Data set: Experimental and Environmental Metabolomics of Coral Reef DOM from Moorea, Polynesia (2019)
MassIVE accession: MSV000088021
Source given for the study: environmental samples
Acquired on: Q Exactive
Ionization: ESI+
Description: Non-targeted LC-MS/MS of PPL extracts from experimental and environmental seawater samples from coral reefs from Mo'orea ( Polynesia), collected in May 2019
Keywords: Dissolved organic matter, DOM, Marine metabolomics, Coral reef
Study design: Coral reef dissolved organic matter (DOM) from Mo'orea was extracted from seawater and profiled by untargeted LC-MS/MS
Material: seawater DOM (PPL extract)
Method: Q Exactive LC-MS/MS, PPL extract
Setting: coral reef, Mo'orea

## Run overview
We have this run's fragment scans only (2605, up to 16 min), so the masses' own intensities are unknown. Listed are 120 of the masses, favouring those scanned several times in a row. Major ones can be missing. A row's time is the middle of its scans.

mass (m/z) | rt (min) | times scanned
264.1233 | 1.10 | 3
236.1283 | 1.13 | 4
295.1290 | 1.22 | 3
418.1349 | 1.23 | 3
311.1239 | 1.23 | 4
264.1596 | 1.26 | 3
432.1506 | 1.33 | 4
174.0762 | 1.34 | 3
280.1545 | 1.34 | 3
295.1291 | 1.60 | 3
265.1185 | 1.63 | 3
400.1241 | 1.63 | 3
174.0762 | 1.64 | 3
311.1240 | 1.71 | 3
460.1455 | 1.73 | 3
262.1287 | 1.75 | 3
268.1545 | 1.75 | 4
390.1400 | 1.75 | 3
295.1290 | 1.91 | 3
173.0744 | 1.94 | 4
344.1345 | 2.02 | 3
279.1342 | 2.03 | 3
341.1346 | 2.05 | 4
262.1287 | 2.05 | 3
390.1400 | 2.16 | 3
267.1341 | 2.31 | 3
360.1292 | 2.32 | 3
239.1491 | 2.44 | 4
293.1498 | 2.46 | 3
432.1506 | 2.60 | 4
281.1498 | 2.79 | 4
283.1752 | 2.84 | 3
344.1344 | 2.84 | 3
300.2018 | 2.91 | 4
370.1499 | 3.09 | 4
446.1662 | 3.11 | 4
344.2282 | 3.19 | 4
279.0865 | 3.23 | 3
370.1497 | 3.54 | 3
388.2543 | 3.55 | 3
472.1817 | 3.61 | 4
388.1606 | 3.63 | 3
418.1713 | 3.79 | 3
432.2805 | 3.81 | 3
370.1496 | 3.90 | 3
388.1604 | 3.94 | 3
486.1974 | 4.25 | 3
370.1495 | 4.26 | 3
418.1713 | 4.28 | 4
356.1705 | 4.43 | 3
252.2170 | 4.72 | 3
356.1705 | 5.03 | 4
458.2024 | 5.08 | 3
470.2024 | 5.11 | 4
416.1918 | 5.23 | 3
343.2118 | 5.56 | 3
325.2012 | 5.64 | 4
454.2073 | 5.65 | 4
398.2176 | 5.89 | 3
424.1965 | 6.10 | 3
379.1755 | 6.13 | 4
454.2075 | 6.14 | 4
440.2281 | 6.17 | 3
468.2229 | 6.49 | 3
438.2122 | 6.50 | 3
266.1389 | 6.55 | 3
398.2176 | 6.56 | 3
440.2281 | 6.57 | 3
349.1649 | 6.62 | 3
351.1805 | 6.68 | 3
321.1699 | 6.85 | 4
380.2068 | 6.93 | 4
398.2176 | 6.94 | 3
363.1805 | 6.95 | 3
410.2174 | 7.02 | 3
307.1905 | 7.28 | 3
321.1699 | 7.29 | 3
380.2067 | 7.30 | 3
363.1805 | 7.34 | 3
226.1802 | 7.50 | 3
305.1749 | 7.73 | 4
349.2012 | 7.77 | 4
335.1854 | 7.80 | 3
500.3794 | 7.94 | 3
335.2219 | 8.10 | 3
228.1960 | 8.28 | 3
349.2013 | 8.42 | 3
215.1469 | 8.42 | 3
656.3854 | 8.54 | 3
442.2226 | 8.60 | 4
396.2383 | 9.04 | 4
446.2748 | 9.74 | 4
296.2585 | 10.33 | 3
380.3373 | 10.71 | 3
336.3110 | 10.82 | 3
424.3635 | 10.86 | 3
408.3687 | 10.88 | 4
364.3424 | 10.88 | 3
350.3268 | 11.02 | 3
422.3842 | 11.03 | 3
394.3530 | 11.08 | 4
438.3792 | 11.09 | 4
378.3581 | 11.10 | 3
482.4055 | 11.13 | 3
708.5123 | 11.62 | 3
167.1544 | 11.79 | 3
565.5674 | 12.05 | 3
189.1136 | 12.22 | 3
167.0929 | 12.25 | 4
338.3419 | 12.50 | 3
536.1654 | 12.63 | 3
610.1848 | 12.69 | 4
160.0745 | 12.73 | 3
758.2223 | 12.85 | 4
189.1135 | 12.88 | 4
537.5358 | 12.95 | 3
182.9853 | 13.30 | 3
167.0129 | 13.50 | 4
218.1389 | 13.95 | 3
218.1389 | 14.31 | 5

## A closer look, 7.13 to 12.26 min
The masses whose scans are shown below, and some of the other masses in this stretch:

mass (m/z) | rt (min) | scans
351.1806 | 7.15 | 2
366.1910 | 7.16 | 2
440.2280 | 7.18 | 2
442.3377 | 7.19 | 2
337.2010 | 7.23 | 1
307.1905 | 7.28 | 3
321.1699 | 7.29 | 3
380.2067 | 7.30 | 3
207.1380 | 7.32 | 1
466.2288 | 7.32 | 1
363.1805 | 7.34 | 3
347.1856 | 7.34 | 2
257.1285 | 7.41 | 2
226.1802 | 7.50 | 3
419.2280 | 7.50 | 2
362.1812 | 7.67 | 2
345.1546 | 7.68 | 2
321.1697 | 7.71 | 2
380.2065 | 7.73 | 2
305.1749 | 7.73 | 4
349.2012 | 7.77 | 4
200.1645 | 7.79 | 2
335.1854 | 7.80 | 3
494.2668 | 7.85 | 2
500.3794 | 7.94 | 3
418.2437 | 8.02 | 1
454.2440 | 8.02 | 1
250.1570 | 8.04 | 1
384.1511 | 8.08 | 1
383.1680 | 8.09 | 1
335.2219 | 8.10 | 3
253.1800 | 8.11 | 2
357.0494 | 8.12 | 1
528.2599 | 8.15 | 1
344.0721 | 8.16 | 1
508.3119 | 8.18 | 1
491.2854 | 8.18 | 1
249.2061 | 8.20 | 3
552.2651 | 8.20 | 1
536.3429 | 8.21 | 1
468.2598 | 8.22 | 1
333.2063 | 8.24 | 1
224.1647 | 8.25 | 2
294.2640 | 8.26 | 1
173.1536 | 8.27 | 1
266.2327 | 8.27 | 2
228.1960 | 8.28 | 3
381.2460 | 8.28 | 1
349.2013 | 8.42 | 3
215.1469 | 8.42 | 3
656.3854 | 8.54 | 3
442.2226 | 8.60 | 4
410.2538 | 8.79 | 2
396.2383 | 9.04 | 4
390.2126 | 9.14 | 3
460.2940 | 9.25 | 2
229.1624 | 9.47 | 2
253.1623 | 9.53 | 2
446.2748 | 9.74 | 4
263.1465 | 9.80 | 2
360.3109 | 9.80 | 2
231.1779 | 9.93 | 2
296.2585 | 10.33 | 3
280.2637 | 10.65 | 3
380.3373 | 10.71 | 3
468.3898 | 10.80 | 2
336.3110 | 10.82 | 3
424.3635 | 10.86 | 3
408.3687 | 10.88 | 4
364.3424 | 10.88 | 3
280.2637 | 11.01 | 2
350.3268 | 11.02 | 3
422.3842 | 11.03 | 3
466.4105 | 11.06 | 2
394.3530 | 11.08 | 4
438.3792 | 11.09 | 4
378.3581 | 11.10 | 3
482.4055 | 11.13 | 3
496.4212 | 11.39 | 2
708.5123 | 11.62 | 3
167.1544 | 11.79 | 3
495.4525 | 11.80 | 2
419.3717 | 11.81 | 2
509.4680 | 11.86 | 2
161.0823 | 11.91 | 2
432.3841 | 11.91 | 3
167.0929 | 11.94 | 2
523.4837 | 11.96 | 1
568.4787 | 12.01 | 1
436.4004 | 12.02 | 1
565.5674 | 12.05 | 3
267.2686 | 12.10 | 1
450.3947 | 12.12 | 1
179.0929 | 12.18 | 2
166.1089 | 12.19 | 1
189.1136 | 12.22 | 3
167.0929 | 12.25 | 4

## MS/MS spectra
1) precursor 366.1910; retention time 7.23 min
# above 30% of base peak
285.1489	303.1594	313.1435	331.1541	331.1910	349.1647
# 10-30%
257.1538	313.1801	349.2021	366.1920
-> Likely formula C19H24O6 ([M+NH4]+, ion C19H28NO6+). (p = 0.97).
Assigned peaks:
  m/z 257.1538 C17H21O2+
  m/z 285.1489 C18H21O3+
  m/z 303.1594 C18H23O4+ loss of CH5NO2
  m/z 313.1435 C19H21O4+ loss of 2 H2O + NH3
  m/z 331.1541 C19H23O5+ loss of H2O + NH3
  m/z 349.1647 C19H25O6+ loss of NH3
  m/z 366.1920 C19H28NO6+ precursor

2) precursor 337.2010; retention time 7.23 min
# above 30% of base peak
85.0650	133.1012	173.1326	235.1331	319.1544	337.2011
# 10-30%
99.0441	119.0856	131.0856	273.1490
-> Ion formula C19H29O5+; adduct and structure open. (p = 0.98).
Assigned peaks:
  m/z 85.0650 C5H9O+
  m/z 99.0441 C5H7O2+
  m/z 119.0856 C9H11+
  m/z 131.0856 C10H11+
  m/z 133.1012 C10H13+
  m/z 173.1326 C13H17+
  m/z 235.1331 C14H19O3+
  m/z 273.1490 C17H21O3+
  m/z 337.2011 C19H29O5+ precursor

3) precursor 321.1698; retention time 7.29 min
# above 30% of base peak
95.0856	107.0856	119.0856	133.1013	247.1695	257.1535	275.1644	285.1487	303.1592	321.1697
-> Ion formula C18H25O5+; adduct and structure open. (p = 1.00).
Assigned peaks:
  m/z 95.0856 C7H11+
  m/z 107.0856 C8H11+
  m/z 119.0856 C9H11+
  m/z 133.1013 C10H13+
  m/z 247.1695 C16H23O2+ loss of C2H2O3
  m/z 257.1535 C17H21O2+ loss of CH2O2 + H2O
  m/z 275.1644 C17H23O3+ loss of CH2O2
  m/z 285.1487 C18H21O3+ loss of 2 H2O
  m/z 303.1592 C18H23O4+ loss of H2O
  m/z 321.1697 C18H25O5+ precursor

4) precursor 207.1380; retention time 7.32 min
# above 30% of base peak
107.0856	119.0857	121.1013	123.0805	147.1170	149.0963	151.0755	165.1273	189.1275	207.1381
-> Ion formula C13H19O2+; adduct and structure open. (p = 1.00).
Assigned peaks:
  m/z 107.0856 C8H11+
  m/z 119.0857 C9H11+ loss of C4H8O2
  m/z 121.1013 C9H13+ loss of C4H6O2
  m/z 123.0805 C8H11O+ loss of C5H8O
  m/z 147.1170 C11H15+ loss of C2H4O2
  m/z 149.0963 C10H13O+ loss of C3H6O
  m/z 151.0755 C9H11O2+ loss of C4H8
  m/z 165.1273 C11H17O+ loss of C2H2O
  m/z 189.1275 C13H17O+ loss of H2O
  m/z 207.1381 C13H19O2+ precursor

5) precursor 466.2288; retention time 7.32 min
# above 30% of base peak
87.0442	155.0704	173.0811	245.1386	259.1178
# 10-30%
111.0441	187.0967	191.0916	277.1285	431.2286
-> Likely formula C20H32O11 ([M+NH4]+, ion C20H36NO11+). (p = 0.99).
Assigned peaks:
  m/z 87.0442 C4H7O2+
  m/z 111.0441 C6H7O2+
  m/z 155.0704 C8H11O3+
  m/z 173.0811 C8H13O4+
  m/z 187.0967 C9H15O4+
  m/z 191.0916 C8H15O5+
  m/z 245.1386 C12H21O5+
  m/z 259.1178 C12H19O6+
  m/z 277.1285 C12H21O7+
Ranked candidates for C20H32O11 [M+NH4]+:
  CC(O)CC(=O)OC(C)CC(=O)OC(C)CC(=O)OC(C)CC(=O)OC(C)CC(=O)O (34%)
  none of these (66%)

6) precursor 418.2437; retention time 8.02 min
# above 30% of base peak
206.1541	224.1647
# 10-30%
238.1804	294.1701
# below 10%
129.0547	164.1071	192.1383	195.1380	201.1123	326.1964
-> Tentative composition C20H36NO8+. (p = 0.74).
Assigned peaks:
  m/z 129.0547 C6H9O3+
  m/z 164.1071 C10H14NO+
  m/z 192.1383 C12H18NO+
  m/z 195.1380 C12H19O2+
  m/z 201.1123 C10H17O4+
  m/z 206.1541 C13H20NO+
  m/z 224.1647 C13H22NO2+
  m/z 238.1804 C14H24NO2+
  m/z 326.1964 C17H28NO5+ loss of C3H8O3

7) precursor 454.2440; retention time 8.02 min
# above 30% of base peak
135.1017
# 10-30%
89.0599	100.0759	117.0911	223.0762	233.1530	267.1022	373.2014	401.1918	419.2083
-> Tentative composition C23H36NO8+. (p = 0.52).
Assigned peaks:
  m/z 89.0599 C4H9O2+
  m/z 117.0911 C6H13O2+
  m/z 135.1017 C6H15O3+
  m/z 223.0762 C15H11O2+
  m/z 233.1530 C15H21O2+
  m/z 373.2014 C22H29O5+

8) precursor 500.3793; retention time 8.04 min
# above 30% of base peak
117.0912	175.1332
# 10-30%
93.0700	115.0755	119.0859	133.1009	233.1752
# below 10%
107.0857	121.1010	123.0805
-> Likely PPG (8), CC(O)COC(C)COC(C)COC(C)COC(C)COC(C)COC(C)COC(C)CO or a close isomer (C24H50O9, [M+NH4]+). (p = 0.79). Class: Organooxygen compounds.
Assigned peaks:
  m/z 93.0700 C7H9+
  m/z 107.0857 C8H11+
  m/z 115.0755 C6H11O2+
  m/z 117.0912 C6H13O2+
  m/z 119.0859 C9H11+
  m/z 121.1010 C9H13+
  m/z 123.0805 C8H11O+
  m/z 133.1009 C10H13+
  m/z 175.1332 C9H19O3+
  m/z 233.1752 C12H25O4+
Ranked candidates for C24H50O9 [M+NH4]+:
  PPG (8), CC(O)COC(C)COC(C)COC(C)COC(C)COC(C)COC(C)COC(C)CO (21%)
  none of these (79%)

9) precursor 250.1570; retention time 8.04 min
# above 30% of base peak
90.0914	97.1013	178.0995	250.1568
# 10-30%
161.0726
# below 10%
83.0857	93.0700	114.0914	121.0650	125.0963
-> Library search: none. Formula candidates: C11H25NO3P+ 0.63. The first would be C11H24NO3P as [M+H]+. Under C11H25NO3P+: peaks explained: 97.1013 C7H13+, 93.0700 C7H9+, 83.0857 C6H11+.

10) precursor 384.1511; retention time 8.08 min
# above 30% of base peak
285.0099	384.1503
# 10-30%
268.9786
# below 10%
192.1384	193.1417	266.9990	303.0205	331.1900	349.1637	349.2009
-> Reads as siloxane background ion. (p = 0.95)

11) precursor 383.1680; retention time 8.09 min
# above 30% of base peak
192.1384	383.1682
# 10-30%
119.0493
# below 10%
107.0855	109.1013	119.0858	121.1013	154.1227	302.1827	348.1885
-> Ion formula C17H28NaO8+; adduct and structure open. This ion alone may not settle the call.

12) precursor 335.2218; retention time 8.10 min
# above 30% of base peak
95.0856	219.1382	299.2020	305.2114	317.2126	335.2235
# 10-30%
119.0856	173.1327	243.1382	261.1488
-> Likely formula C20H30O4 ([M+H]+, ion C20H31O4+). (p = 0.81).
Assigned peaks:
  m/z 95.0856 C7H11+
  m/z 119.0856 C9H11+
  m/z 173.1327 C13H17+
  m/z 219.1382 C14H19O2+
  m/z 261.1488 C16H21O3+ loss of C4H10O
  m/z 305.2114 C19H29O3+ loss of CH2O
  m/z 335.2235 C20H31O4+ precursor

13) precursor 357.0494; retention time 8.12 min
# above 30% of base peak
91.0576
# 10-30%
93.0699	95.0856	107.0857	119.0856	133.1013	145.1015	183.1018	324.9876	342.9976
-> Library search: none. Formula candidates: C15H18ClN2O2S2+ 0.15. Fragments with one fitting formula: 145.1015 C11H13+, 133.1013 C10H13+, 119.0856 C9H11+, 107.0857 C8H11+, 95.0856 C7H11+, 93.0699 C7H9+.

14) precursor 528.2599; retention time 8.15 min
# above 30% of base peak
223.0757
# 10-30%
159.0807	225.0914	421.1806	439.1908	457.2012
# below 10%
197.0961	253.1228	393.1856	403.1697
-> Likely formula C29H34O8 ([M+NH4]+, ion C29H38NO8+). (p = 0.72).
Assigned peaks:
  m/z 159.0807 C11H11O+
  m/z 197.0961 C14H13O+
  m/z 223.0757 C15H11O2+
  m/z 225.0914 C15H13O2+
  m/z 253.1228 C17H17O2+
  m/z 393.1856 C28H25O2+
  m/z 439.1908 C29H27O4+
  m/z 457.2012 C29H29O5+

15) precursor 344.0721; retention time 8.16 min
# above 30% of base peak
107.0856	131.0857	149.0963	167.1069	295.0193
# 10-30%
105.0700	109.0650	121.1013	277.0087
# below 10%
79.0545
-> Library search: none. Formula candidates: C15H19ClNO4S+ 0.15. Fragments with one fitting formula: 131.0857 C10H11+, 121.1013 C9H13+, 109.0650 C7H9O+, 107.0856 C8H11+, 105.0700 C8H9+, 79.0545 C6H7+.

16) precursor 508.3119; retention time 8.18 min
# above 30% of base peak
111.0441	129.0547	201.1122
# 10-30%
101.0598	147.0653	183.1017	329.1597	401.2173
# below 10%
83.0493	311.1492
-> Likely O=C(CCCCC(=O)OCCCCOC(=O)CCCCC(=O)OCCCCO)OCCCCO (C24H42O10, [M+NH4]+). (p = 0.78). Class: Carboxylic acids and derivatives.
Assigned peaks:
  m/z 83.0493 C5H7O+
  m/z 101.0598 C5H9O2+
  m/z 111.0441 C6H7O2+
  m/z 129.0547 C6H9O3+
  m/z 147.0653 C6H11O4+
  m/z 183.1017 C10H15O3+
  m/z 201.1122 C10H17O4+ (*C(=O)CCCCC(=O)OCCCCO)
Ranked candidates for C24H42O10 [M+NH4]+:
  O=C(CCCCC(=O)OCCCCOC(=O)CCCCC(=O)OCCCCO)OCCCCO (78%)
  none of these (22%)

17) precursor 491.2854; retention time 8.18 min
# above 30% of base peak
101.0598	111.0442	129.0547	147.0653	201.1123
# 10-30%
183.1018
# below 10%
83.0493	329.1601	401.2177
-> Comes out with scan 16, and together they fit one molecule, C24H42O10, as [M+NH4]+ there and [M+H]+ here. Likely O=C(CCCCC(=O)OCCCCOC(=O)CCCCC(=O)OCCCCO)OCCCCO (C24H42O10, [M+H]+). (p = 0.72). Class: Carboxylic acids and derivatives.
Assigned peaks:
  m/z 83.0493 C5H7O+
  m/z 101.0598 C5H9O2+
  m/z 111.0442 C6H7O2+
  m/z 129.0547 C6H9O3+
  m/z 147.0653 C6H11O4+
  m/z 183.1018 C10H15O3+
  m/z 201.1123 C10H17O4+ (*C(=O)CCCCC(=O)OCCCCO)
  m/z 329.1601 C16H25O7+
Ranked candidates for C24H42O10 [M+H]+:
  O=C(CCCCC(=O)OCCCCOC(=O)CCCCC(=O)OCCCCO)OCCCCO (72%)
  none of these (28%)

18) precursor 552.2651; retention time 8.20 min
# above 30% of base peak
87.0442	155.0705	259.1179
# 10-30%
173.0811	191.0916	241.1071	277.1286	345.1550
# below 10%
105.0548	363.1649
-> Likely CC(O)CC(=O)OC(C)CC(=O)OC(C)CC(=O)OC(C)CC(=O)OC(C)CC(=O)OC(C)CC(=O)O (C24H38O13, [M+NH4]+). (p = 0.76). Class: Carboxylic acids and derivatives.
Assigned peaks:
  m/z 87.0442 C4H7O2+
  m/z 105.0548 C4H9O3+
  m/z 155.0705 C8H11O3+
  m/z 173.0811 C8H13O4+
  m/z 191.0916 C8H15O5+
  m/z 241.1071 C12H17O5+
  m/z 259.1179 C12H19O6+
  m/z 277.1286 C12H21O7+
  m/z 345.1550 C16H25O8+
  m/z 363.1649 C16H27O9+
Ranked candidates for C24H38O13 [M+NH4]+:
  CC(O)CC(=O)OC(C)CC(=O)OC(C)CC(=O)OC(C)CC(=O)OC(C)CC(=O)OC(C)CC(=O)O (76%)
  none of these (24%)

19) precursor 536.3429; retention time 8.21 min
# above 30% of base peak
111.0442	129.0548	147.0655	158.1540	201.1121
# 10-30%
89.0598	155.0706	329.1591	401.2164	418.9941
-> Tentative composition C26H50NO10+. (p = 0.80).
Assigned peaks:
  m/z 89.0598 C4H9O2+
  m/z 111.0442 C6H7O2+
  m/z 129.0548 C6H9O3+
  m/z 147.0655 C6H11O4+
  m/z 155.0706 C8H11O3+
  m/z 158.1540 C9H20NO+
  m/z 201.1121 C10H17O4+

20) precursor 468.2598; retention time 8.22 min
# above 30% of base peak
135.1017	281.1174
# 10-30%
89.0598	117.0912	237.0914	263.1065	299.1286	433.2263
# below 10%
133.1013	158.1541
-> Tentative composition C24H38NO8+. (p = 0.53).
Assigned peaks:
  m/z 89.0598 C4H9O2+
  m/z 117.0912 C6H13O2+
  m/z 133.1013 C10H13+
  m/z 135.1017 C6H15O3+
  m/z 158.1541 C9H20NO+
  m/z 237.0914 C16H13O2+

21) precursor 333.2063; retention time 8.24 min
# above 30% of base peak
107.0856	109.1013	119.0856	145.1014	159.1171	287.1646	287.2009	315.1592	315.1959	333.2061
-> Likely formula C20H28O4 ([M+H]+, ion C20H29O4+). (p = 0.87).
Assigned peaks:
  m/z 107.0856 C8H11+
  m/z 109.1013 C8H13+
  m/z 119.0856 C9H11+
  m/z 145.1014 C11H13+
  m/z 159.1171 C12H15+
  m/z 287.1646 C18H23O3+ loss of C2H6O
  m/z 287.2009 C19H27O2+ loss of CH2O2
  m/z 315.1959 C20H27O3+ loss of H2O
  m/z 333.2061 C20H29O4+ precursor

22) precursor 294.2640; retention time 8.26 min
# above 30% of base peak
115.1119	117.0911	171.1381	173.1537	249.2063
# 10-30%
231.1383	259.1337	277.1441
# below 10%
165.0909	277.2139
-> Likely formula C15H32O4 ([M+NH4]+, ion C15H36NO4+). (p = 0.88).
Assigned peaks:
  m/z 115.1119 C7H15O+
  m/z 117.0911 C6H13O2+
  m/z 249.2063 C13H29O4+ loss of C2H7N
Ranked candidates for C15H32O4 [M+NH4]+:
  1-[2-[2-(2-ethoxypropoxy)propoxy]propoxy]butane, CCCCOCC(C)OCC(C)OCC(C)OCC (11%)
  none of these (89%)

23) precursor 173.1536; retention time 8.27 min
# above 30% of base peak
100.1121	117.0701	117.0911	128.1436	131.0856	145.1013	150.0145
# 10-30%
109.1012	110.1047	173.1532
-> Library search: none. No formula scored well. Precursor loses C4H8 to 117.0911. Fragments with one fitting formula: 128.1436 C8H18N+, 117.0911 C6H13O2+, 100.1121 C6H14N+.

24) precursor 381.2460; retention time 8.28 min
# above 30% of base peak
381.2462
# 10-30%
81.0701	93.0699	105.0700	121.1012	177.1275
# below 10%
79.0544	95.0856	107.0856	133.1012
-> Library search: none. Formula candidates: C22H37O3S+ 0.57. Under C22H37O3S+: peaks explained: 177.1275 C12H17O+, 133.1012 C10H13+, 121.1012 C9H13+, 107.0856 C8H11+, 105.0700 C8H9+, 95.0856 C7H11+, 93.0699 C7H9+, 81.0701 C6H9+, 79.0544 C6H7+.

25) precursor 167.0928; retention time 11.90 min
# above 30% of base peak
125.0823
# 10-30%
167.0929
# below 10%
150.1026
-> Likely formula C7H10N4O ([M+H]+, ion C7H11N4O+). (p = 0.95). Class: Organonitrogen compounds.
Assigned peaks:
  m/z 125.0823 C5H9N4+ loss of C2H2O
  m/z 167.0929 C7H11N4O+ precursor
Ranked candidates for C7H10N4O [M+H]+:
  CC(=O)Nc1nc(C)nc(C)n1 (in silico) (6%)
  CC(=O)Nc1nnc(C)c(C)n1 (in silico) (5%)
  N-[6-(methylamino)pyrimidin-4-yl]acetamide, CNc1cc(NC(C)=O)ncn1 (4%)
  none of these (85%)

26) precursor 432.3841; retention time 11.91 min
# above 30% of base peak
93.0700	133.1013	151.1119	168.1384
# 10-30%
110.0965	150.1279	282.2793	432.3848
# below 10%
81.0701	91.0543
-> Likely formula C28H49NO2 ([M+H]+, ion C28H50NO2+). (p = 0.77).
Assigned peaks:
  m/z 81.0701 C6H9+
  m/z 91.0543 C7H7+
  m/z 93.0700 C7H9+
  m/z 110.0965 C7H12N+
  m/z 133.1013 C10H13+
  m/z 150.1279 C10H16N+
  m/z 151.1119 C10H15O+
  m/z 168.1384 C10H18NO+
  m/z 282.2793 C18H36NO+
  m/z 432.3848 C28H50NO2+ precursor

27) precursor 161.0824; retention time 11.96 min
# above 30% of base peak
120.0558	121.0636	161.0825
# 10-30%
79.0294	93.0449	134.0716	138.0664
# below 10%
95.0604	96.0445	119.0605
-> Ion formula C8H9N4+; adduct and structure open. (p = 1.00).
Assigned peaks:
  m/z 79.0294 C4H3N2+ loss of C4H6N2
  m/z 93.0449 C5H5N2+ loss of C3H4N2
  m/z 95.0604 C5H7N2+ loss of C3H2N2
  m/z 119.0605 C7H7N2+ loss of CH2N2
  m/z 120.0558 C6H6N3+ loss of C2H3N
  m/z 121.0636 C6H7N3+•
  m/z 134.0716 C7H8N3+ loss of HCN
  m/z 161.0825 C8H9N4+ precursor

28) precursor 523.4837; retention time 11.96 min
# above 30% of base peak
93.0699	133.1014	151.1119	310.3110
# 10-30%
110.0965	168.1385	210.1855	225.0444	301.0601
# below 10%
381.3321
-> Tentative composition C32H63N2O3+. This ion alone may not settle the call. (p = 0.66).
Assigned peaks:
  m/z 93.0699 C7H9+
  m/z 110.0965 C7H12N+
  m/z 133.1014 C10H13+
  m/z 151.1119 C10H15O+
  m/z 168.1385 C10H18NO+
  m/z 210.1855 C13H24NO+
  m/z 310.3110 C20H40NO+

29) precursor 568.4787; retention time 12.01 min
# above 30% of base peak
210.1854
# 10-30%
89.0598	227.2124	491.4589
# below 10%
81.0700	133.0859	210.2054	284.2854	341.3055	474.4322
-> Ion formula C30H66NO8+; adduct and structure open. (p = 1.00).
Assigned peaks:
  m/z 81.0700 C6H9+
  m/z 210.1854 C13H24NO+

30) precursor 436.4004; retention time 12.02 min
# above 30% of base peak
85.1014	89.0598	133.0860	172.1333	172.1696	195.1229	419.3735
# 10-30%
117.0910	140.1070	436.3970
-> Ion formula C24H54NO5+; adduct and structure open. (p = 1.00).
Assigned peaks:
  m/z 85.1014 C6H13+
  m/z 117.0910 C6H13O2+
  m/z 172.1333 C9H18NO2+
  m/z 172.1696 C10H22NO+
  m/z 195.1229 C8H19O5+
  m/z 419.3735 C24H51O5+ loss of NH3
  m/z 436.3970 C24H54NO5+ precursor

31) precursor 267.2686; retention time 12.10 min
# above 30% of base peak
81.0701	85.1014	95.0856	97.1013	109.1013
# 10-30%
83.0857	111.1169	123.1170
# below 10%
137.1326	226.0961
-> Ion formula C18H35O+; adduct and structure open. (p = 1.00). Class: Fatty Acyls.
Assigned peaks:
  m/z 81.0701 C6H9+
  m/z 83.0857 C6H11+
  m/z 85.1014 C6H13+
  m/z 95.0856 C7H11+
  m/z 97.1013 C7H13+
  m/z 109.1013 C8H13+
  m/z 111.1169 C8H15+
  m/z 123.1170 C9H15+
  m/z 137.1326 C10H17+
Ranked candidates for C18H36O2 [M+H-H2O]+:
  stearic acid, CCCCCCCCCCCCCCCCCC(=O)O (10%)
  none of these (90%)

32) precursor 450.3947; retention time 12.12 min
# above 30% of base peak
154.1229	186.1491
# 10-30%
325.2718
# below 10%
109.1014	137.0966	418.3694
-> Likely formula C28H51NO3 ([M+H]+, ion C28H52NO3+). (p = 0.99). Class: Fatty Acyls.
Assigned peaks:
  m/z 109.1014 C8H13+
  m/z 137.0966 C9H13O+
  m/z 154.1229 C9H16NO+
  m/z 186.1491 C10H20NO2+
Ranked candidates for C28H51NO3 [M+H]+:
  CCCCCCCCC=CCCCCCCCC(=O)NCC1(CC(=O)OC)CCCCC1 (in silico) (15%)
  none of these (85%)

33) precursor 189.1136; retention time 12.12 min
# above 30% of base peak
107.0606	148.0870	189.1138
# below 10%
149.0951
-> Ion formula C10H13N4+; adduct and structure open. (p = 0.99).
Assigned peaks:
  m/z 107.0606 C6H7N2+ loss of C4H6N2
  m/z 148.0870 C8H10N3+ loss of C2H3N
  m/z 189.1138 C10H13N4+ precursor

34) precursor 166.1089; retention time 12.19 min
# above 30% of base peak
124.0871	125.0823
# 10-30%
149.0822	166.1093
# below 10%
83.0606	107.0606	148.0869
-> Ion formula C7H12N5+; adduct and structure open. (p = 1.00).
Assigned peaks:
  m/z 107.0606 C6H7N2+ loss of CH5N3
  m/z 124.0871 C6H10N3+ loss of CH2N2
  m/z 125.0823 C5H9N4+ loss of C2H3N
  m/z 149.0822 C7H9N4+ loss of NH3
  m/z 166.1093 C7H12N5+ precursor

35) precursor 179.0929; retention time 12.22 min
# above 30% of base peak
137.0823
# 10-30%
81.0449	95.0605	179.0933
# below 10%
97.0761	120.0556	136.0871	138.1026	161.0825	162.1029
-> Ion formula C8H11N4O+; adduct and structure open. (p = 0.96).
Assigned peaks:
  m/z 81.0449 C4H5N2+ loss of C4H6N2O
  m/z 95.0605 C5H7N2+ loss of C3H4N2O
  m/z 97.0761 C5H9N2+ loss of C3H2N2O
  m/z 120.0556 C6H6N3+ loss of C2H5NO
  m/z 136.0871 C7H10N3+ loss of HNCO
  m/z 137.0823 C6H9N4+ loss of C2H2O
  m/z 161.0825 C8H9N4+ loss of H2O
  m/z 179.0933 C8H11N4O+ precursor

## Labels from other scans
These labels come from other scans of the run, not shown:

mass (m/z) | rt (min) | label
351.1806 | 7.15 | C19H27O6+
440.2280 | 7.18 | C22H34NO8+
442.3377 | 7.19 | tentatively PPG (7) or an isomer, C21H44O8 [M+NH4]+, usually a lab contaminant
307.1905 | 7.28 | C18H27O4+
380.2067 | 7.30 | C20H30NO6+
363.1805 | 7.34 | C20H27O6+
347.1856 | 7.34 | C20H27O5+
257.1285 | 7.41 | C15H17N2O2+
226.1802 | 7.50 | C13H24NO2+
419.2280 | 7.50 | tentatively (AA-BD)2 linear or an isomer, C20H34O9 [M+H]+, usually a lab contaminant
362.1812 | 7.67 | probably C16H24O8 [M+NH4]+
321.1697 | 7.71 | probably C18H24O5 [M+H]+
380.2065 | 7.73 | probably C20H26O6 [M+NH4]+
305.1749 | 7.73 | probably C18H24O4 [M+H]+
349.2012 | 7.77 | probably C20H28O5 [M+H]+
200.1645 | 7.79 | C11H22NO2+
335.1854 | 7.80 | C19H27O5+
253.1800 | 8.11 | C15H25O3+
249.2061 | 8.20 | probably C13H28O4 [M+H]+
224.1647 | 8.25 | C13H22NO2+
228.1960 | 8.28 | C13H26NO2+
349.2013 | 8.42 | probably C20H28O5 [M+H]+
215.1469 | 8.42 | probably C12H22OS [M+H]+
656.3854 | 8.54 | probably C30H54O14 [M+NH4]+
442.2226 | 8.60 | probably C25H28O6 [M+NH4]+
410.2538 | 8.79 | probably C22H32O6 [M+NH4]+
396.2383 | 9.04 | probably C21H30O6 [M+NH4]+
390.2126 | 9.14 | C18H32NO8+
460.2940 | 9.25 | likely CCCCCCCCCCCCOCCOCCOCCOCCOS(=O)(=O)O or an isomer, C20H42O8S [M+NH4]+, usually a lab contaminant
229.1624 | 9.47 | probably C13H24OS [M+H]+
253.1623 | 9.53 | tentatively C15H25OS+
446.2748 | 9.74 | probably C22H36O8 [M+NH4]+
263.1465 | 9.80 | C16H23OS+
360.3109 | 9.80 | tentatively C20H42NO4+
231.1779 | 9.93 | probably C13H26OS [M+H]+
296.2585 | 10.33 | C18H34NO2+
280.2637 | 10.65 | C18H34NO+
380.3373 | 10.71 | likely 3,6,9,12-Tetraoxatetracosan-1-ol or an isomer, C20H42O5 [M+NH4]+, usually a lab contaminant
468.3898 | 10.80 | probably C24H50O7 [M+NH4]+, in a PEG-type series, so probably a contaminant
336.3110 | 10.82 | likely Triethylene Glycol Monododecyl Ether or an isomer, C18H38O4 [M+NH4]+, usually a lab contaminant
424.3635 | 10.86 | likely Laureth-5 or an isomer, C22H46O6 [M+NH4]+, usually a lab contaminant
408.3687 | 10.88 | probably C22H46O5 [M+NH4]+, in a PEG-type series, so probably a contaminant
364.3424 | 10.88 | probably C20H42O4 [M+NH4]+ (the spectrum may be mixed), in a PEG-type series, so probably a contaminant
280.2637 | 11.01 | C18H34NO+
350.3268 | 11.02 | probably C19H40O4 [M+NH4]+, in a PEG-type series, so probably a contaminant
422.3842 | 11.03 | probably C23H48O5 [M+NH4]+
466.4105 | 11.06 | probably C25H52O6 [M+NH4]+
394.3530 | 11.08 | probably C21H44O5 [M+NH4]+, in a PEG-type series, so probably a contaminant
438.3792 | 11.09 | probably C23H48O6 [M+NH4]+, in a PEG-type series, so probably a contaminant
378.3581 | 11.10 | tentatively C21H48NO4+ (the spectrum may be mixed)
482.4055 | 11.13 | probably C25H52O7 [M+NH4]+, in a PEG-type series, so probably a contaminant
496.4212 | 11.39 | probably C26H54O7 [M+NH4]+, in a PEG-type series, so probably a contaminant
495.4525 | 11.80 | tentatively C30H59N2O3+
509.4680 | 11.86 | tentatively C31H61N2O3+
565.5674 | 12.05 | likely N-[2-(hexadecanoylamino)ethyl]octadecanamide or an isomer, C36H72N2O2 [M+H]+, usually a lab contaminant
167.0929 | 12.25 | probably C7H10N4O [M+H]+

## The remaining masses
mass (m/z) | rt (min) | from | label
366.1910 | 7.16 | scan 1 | probably C19H24O6 [M+NH4]+
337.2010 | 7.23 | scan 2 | C19H29O5+
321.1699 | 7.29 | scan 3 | C18H25O5+
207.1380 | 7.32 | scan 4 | C13H19O2+
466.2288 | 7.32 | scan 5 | probably C20H32O11 [M+NH4]+
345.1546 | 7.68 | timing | probably [M+H]+ of the molecule that gives 362.1812 (C16H24O8)
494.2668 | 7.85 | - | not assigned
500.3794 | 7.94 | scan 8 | likely PPG (8) or an isomer, C24H50O9 [M+NH4]+, usually a lab contaminant
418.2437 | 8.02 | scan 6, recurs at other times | tentatively C20H36NO8+ (perhaps background, or a peak's tail)
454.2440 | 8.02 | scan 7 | tentatively C23H36NO8+
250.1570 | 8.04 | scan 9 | not assigned
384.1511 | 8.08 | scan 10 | probably a siloxane background ion
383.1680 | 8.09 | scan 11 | probably C17H28NaO8+
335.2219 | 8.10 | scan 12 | probably C20H30O4 [M+H]+
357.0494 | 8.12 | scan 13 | not assigned
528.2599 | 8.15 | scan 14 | probably C29H34O8 [M+NH4]+
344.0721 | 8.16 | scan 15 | not assigned
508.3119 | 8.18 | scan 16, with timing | probably [M+NH4]+ of the molecule that gives 491.2854 (C24H42O10), usually a lab contaminant
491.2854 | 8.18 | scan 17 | likely O=C(CCCCC(=O)OCCCCOC(=O)CCCCC(=O)OCCCCO)OCCCCO, C24H42O10 [M+H]+, usually a lab contaminant
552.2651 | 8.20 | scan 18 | likely CC(O)CC(=O)OC(C)CC(=O)OC(C)CC(=O)OC(C)CC(=O)OC(C)CC(=O)OC(C)CC(=O)O, C24H38O13 [M+NH4]+, usually a lab contaminant
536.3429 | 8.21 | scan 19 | tentatively C26H50NO10+
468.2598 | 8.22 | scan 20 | tentatively C24H38NO8+
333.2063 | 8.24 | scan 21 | probably C20H28O4 [M+H]+
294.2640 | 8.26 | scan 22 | probably C15H32O4 [M+NH4]+
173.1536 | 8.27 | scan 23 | not assigned
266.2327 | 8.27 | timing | probably [M+NH4]+ of the molecule that gives 249.2061 (C13H28O4)
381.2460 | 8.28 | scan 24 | not assigned
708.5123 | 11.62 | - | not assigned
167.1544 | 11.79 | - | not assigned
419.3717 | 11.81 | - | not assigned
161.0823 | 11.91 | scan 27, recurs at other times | C8H9N4+ (perhaps background, or a peak's tail)
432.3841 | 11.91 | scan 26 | probably C28H49NO2 [M+H]+
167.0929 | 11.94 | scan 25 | probably C7H10N4O [M+H]+
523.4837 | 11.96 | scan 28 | tentatively C32H63N2O3+
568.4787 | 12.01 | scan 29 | C30H66NO8+
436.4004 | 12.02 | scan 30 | C24H54NO5+
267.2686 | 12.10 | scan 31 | C18H35O+
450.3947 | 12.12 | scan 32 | probably C28H51NO3 [M+H]+
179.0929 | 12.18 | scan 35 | C8H11N4O+
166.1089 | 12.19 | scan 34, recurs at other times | C7H12N5+ (perhaps background, or a peak's tail)
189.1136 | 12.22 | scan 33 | C10H13N4+

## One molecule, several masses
- At 7.67 min, 2 masses probably come from one molecule, C16H24O8: 362.1812 [M+NH4]+ and 345.1546 [M+H]+.
- At 8.18 min, 2 masses probably come from one molecule, likely O=C(CCCCC(=O)OCCCCOC(=O)CCCCC(=O)OCCCCO)OCCCCO (C24H42O10), usually a lab contaminant: 491.2854 [M+H]+ and 508.3119 [M+NH4]+.
- At 8.20 min, 2 masses probably come from one molecule, C13H28O4: 249.2061 [M+H]+ and 266.2327 [M+NH4]+.